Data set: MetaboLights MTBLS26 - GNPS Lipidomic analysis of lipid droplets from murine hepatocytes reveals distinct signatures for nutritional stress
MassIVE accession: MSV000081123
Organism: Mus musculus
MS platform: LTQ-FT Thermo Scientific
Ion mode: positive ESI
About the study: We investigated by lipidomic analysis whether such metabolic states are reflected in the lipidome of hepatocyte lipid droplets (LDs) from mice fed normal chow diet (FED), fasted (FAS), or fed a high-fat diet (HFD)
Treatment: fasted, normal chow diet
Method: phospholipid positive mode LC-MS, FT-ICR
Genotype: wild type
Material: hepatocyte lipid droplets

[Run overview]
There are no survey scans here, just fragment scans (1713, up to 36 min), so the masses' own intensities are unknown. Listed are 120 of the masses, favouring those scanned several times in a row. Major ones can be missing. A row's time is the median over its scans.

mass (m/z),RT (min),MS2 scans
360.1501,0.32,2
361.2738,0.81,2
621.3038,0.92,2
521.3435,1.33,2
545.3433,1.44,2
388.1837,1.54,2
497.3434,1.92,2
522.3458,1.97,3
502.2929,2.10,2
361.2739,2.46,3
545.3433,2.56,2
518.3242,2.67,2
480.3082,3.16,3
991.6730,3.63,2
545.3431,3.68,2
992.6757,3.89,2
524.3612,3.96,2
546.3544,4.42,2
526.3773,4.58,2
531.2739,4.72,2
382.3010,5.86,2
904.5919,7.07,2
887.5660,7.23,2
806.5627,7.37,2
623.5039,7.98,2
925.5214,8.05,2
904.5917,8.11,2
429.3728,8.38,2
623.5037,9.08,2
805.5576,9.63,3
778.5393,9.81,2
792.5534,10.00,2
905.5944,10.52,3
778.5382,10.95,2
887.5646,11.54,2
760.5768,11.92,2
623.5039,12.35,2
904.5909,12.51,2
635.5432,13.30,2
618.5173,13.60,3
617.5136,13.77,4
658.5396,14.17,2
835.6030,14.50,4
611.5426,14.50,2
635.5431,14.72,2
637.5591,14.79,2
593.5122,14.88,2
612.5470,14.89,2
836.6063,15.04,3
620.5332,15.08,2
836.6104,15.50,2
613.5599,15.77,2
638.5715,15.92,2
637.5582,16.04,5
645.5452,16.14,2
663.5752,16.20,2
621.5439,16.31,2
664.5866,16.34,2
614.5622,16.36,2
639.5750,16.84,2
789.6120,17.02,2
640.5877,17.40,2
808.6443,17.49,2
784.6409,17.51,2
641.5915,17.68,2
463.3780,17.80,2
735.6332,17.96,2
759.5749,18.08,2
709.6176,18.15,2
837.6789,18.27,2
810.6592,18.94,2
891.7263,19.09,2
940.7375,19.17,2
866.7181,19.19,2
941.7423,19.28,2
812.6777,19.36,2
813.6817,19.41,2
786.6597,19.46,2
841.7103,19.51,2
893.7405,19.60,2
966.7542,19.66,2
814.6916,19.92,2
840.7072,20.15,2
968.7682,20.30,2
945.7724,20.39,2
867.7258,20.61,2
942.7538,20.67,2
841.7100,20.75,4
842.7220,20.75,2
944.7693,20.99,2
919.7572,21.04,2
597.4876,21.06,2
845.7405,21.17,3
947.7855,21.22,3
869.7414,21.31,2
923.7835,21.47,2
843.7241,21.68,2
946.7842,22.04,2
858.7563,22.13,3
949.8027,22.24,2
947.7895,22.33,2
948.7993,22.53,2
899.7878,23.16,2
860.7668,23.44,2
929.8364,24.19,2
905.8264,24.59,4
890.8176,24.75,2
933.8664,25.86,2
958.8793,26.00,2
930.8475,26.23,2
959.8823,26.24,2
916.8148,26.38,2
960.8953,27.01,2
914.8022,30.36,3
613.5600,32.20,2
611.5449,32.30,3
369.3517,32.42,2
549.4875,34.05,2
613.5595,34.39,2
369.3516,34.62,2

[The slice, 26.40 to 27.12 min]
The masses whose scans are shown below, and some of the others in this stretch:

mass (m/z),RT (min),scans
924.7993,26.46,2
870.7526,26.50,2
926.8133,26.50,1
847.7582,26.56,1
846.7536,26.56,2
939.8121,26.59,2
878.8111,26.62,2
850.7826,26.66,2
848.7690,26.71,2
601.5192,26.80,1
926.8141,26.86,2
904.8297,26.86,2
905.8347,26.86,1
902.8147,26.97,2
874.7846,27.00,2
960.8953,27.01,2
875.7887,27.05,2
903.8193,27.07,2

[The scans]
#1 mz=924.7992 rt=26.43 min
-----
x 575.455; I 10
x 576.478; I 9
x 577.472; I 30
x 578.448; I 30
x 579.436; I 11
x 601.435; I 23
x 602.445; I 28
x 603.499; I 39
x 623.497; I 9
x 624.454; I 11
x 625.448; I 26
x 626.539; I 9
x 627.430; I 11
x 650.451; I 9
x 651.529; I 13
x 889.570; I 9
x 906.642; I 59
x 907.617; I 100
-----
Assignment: Best ion formula, uncertain: C59H106NO6+. Some main peaks are unassigned, so the spectrum may be mixed.

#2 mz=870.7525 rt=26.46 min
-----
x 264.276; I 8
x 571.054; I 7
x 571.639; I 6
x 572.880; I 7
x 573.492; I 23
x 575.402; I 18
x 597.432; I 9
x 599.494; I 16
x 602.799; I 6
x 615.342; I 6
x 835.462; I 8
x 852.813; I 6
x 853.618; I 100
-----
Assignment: Best ion formula, uncertain: C55H100NO6+. Some main peaks are unassigned, so the spectrum may be mixed.

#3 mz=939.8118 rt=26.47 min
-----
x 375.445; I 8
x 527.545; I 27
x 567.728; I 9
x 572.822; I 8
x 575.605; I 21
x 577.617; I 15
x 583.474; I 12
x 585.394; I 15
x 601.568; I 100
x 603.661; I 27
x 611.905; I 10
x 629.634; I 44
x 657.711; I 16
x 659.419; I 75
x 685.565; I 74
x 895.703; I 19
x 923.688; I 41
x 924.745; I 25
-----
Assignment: Best ion formula, uncertain: C59H107N2O6+. This ion alone may not settle the call. Estimated probability 0.67.
Peak assignments:
- 629.634 C42H81N2O+
- 603.661 C41H83N2+

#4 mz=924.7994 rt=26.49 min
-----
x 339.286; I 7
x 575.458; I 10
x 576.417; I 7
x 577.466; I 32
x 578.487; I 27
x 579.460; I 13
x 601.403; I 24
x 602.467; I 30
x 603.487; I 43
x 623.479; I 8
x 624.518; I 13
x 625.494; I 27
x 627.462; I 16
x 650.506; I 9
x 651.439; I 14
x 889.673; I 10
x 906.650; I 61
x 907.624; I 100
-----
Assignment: Best ion formula, uncertain: C59H106NO6+. Some main peaks are unassigned, so the spectrum may be mixed.

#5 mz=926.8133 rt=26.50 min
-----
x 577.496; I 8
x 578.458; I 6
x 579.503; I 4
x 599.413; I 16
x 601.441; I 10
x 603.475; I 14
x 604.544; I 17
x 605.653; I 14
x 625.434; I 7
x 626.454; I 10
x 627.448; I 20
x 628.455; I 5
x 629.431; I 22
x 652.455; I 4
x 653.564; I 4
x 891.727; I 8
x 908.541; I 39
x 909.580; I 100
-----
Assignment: Best ion formula, uncertain: C59H106NO6+. The selected precursor is its M+2 isotope peak.

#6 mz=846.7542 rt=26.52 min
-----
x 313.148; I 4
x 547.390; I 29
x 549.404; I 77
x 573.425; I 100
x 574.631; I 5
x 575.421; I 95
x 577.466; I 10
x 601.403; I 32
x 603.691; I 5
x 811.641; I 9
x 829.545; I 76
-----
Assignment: Best ion formula, uncertain: C53H100NO6+. A better scan would help confirm this. Some main peaks are unassigned, so the spectrum may be mixed.

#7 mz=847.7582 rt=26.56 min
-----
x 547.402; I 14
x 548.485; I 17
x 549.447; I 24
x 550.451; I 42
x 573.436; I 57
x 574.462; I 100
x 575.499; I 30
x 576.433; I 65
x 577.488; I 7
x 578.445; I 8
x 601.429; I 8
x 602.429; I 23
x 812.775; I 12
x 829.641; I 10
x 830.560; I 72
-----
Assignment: Best ion formula, uncertain: C53H100NO6+. The selected precursor is its M+1 isotope peak. Estimated probability 0.57.

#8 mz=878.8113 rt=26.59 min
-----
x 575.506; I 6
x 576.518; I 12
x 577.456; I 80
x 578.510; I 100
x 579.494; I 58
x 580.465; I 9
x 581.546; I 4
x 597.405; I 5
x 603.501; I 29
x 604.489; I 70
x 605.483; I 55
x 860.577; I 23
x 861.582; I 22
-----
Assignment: Best ion formula, uncertain: C55H108NO6+. A better scan would help confirm this. Some main peaks are unassigned, so the spectrum may be mixed.

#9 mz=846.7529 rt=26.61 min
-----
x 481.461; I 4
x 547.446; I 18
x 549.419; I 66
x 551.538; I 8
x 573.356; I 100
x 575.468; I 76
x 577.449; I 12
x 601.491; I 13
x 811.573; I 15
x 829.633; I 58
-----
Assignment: Best ion formula, uncertain: C53H100NO6+. A better scan would help confirm this. Some main peaks are unassigned, so the spectrum may be mixed.

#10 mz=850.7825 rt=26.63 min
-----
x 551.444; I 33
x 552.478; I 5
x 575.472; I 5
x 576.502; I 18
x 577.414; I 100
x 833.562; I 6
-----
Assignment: Best ion formula, uncertain: C53H102NO6+. The selected precursor is its M+2 isotope peak.

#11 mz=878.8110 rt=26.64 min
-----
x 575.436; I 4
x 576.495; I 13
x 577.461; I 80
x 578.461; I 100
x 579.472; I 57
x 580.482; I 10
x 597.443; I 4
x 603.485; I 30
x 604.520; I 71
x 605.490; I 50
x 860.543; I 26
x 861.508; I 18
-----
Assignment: Best ion formula, uncertain: C55H108NO6+. A better scan would help confirm this. Some main peaks are unassigned, so the spectrum may be mixed.

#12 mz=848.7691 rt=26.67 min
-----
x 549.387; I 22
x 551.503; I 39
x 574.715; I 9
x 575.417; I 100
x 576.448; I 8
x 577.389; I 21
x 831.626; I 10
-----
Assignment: Best ion formula, uncertain: C53H102NO6+. Some main peaks are unassigned, so the spectrum may be mixed.

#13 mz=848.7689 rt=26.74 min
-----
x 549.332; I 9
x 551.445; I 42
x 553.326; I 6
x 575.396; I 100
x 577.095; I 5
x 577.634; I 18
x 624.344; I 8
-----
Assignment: Best ion formula, uncertain: C53H102NO6+. A better scan would help confirm this. Some main peaks are unassigned, so the spectrum may be mixed.

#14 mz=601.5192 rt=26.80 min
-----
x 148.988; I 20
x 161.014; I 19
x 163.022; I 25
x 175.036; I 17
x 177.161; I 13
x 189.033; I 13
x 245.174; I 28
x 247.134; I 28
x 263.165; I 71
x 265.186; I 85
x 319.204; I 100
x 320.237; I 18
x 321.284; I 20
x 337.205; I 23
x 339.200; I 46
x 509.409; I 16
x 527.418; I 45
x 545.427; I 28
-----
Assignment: Best ion formula, uncertain: C39H69O4+. Some main peaks are unassigned, so the spectrum may be mixed.

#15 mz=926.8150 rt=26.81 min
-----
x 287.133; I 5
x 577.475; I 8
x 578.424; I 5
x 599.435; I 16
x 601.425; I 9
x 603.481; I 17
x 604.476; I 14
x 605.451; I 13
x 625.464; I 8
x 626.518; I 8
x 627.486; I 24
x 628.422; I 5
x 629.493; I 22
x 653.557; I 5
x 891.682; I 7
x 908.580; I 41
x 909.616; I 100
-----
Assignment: Best ion formula, uncertain: C59H108NO6+. Some main peaks are unassigned, so the spectrum may be mixed.

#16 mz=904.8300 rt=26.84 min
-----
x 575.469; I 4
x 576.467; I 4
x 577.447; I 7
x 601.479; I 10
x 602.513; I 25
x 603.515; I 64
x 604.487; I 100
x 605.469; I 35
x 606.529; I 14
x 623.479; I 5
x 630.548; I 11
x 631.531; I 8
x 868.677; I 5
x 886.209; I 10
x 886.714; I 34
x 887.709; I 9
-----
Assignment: Best ion formula, uncertain: C57H110NO6+. A better scan would help confirm this. Some main peaks are unassigned, so the spectrum may be mixed.

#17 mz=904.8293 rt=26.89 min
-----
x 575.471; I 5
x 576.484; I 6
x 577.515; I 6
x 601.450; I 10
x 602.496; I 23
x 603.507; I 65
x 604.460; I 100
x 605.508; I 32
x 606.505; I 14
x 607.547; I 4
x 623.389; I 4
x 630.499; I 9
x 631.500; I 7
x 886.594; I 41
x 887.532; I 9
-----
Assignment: Ion formula C57H110NO6+; adduct and structure open. A better scan would help confirm this. Some main peaks are unassigned, so the spectrum may be mixed.

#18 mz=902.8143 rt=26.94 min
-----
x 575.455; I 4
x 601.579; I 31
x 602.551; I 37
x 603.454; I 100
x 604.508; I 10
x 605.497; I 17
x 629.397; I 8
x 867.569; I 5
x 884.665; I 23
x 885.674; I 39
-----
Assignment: Best ion formula, uncertain: C57H108NO6+. Some main peaks are unassigned, so the spectrum may be mixed.

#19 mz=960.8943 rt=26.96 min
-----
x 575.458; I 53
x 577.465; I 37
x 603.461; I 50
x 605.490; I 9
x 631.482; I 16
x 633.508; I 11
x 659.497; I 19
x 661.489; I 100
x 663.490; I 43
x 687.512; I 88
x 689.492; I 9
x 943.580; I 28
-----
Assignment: Best ion formula, uncertain: C61H118NO6+. A better scan would help confirm this. Some main peaks are unassigned, so the spectrum may be mixed.

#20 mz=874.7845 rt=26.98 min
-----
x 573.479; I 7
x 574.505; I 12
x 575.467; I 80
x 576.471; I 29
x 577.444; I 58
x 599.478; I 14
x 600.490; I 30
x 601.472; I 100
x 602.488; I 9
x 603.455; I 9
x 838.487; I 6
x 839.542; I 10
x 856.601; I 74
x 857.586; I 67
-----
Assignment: Best ion formula, uncertain: C55H104NO6+. A better scan would help confirm this. Some main peaks are unassigned, so the spectrum may be mixed.

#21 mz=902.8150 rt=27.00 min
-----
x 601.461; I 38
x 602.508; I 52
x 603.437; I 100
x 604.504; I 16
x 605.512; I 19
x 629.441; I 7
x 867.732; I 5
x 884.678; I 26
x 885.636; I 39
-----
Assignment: Best ion formula, uncertain: C57H108NO6+. Some main peaks are unassigned, so the spectrum may be mixed.

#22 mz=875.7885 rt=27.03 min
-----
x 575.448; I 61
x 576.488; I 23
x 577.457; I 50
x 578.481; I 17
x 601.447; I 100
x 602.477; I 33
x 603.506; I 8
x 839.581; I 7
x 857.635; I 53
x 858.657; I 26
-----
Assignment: Best ion formula, uncertain: C55H104NO6+. The selected precursor is its M+1 isotope peak.

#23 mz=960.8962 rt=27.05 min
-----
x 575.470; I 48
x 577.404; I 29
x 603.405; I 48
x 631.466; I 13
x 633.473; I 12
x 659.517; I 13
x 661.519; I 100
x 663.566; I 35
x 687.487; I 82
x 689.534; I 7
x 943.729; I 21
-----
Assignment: Best ion formula, uncertain: C61H118NO6+. A better scan would help confirm this. Some main peaks are unassigned, so the spectrum may be mixed.

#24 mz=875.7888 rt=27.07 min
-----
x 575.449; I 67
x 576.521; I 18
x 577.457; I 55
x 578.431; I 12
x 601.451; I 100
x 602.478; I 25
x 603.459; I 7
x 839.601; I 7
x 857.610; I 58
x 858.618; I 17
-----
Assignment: Best ion formula, uncertain: C55H104NO6+. The selected precursor is its M+1 isotope peak.

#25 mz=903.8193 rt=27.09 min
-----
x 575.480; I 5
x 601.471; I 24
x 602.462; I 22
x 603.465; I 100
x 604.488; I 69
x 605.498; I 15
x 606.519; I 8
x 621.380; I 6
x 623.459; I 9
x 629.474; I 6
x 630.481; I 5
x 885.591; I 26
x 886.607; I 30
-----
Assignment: Best ion formula, uncertain: C57H108NO6+. The selected precursor is its M+1 isotope peak.

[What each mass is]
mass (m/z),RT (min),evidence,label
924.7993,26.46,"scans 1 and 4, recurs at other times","tentatively C59H106NO6+ (the spectrum may be mixed) (perhaps background, or a peak's tail)"
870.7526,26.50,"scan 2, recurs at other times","tentatively C55H100NO6+ (the spectrum may be mixed) (perhaps background, or a peak's tail)"
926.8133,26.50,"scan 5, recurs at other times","perhaps an isotope peak of C59H106NO6+ (perhaps background, or a peak's tail)"
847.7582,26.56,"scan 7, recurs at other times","perhaps an isotope peak of C53H100NO6+ (perhaps background, or a peak's tail)"
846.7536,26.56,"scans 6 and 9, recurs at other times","tentatively C53H100NO6+ (the spectrum may be mixed) (perhaps background, or a peak's tail)"
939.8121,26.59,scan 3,tentatively C59H107N2O6+
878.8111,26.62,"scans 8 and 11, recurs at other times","tentatively C55H108NO6+ (the spectrum may be mixed) (perhaps background, or a peak's tail)"
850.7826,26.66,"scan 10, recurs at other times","perhaps an isotope peak of C53H102NO6+ (perhaps background, or a peak's tail)"
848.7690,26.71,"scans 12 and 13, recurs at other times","tentatively C53H102NO6+ (the spectrum may be mixed) (perhaps background, or a peak's tail)"
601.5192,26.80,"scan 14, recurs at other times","tentatively C39H69O4+ (the spectrum may be mixed) (perhaps background, or a peak's tail)"
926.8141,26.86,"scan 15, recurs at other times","tentatively C59H108NO6+ (the spectrum may be mixed) (perhaps background, or a peak's tail)"
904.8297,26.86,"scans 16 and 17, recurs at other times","tentatively C57H110NO6+ (the spectrum may be mixed) (perhaps background, or a peak's tail)"
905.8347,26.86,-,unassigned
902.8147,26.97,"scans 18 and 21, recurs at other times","tentatively C57H108NO6+ (the spectrum may be mixed) (perhaps background, or a peak's tail)"
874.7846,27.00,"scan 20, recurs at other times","tentatively C55H104NO6+ (the spectrum may be mixed) (perhaps background, or a peak's tail)"
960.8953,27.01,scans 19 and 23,tentatively C61H118NO6+ (the spectrum may be mixed)
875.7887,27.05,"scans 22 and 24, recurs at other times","perhaps an isotope peak of C55H104NO6+ (perhaps background, or a peak's tail)"
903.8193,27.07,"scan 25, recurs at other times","perhaps an isotope peak of C57H108NO6+ (perhaps background, or a peak's tail)"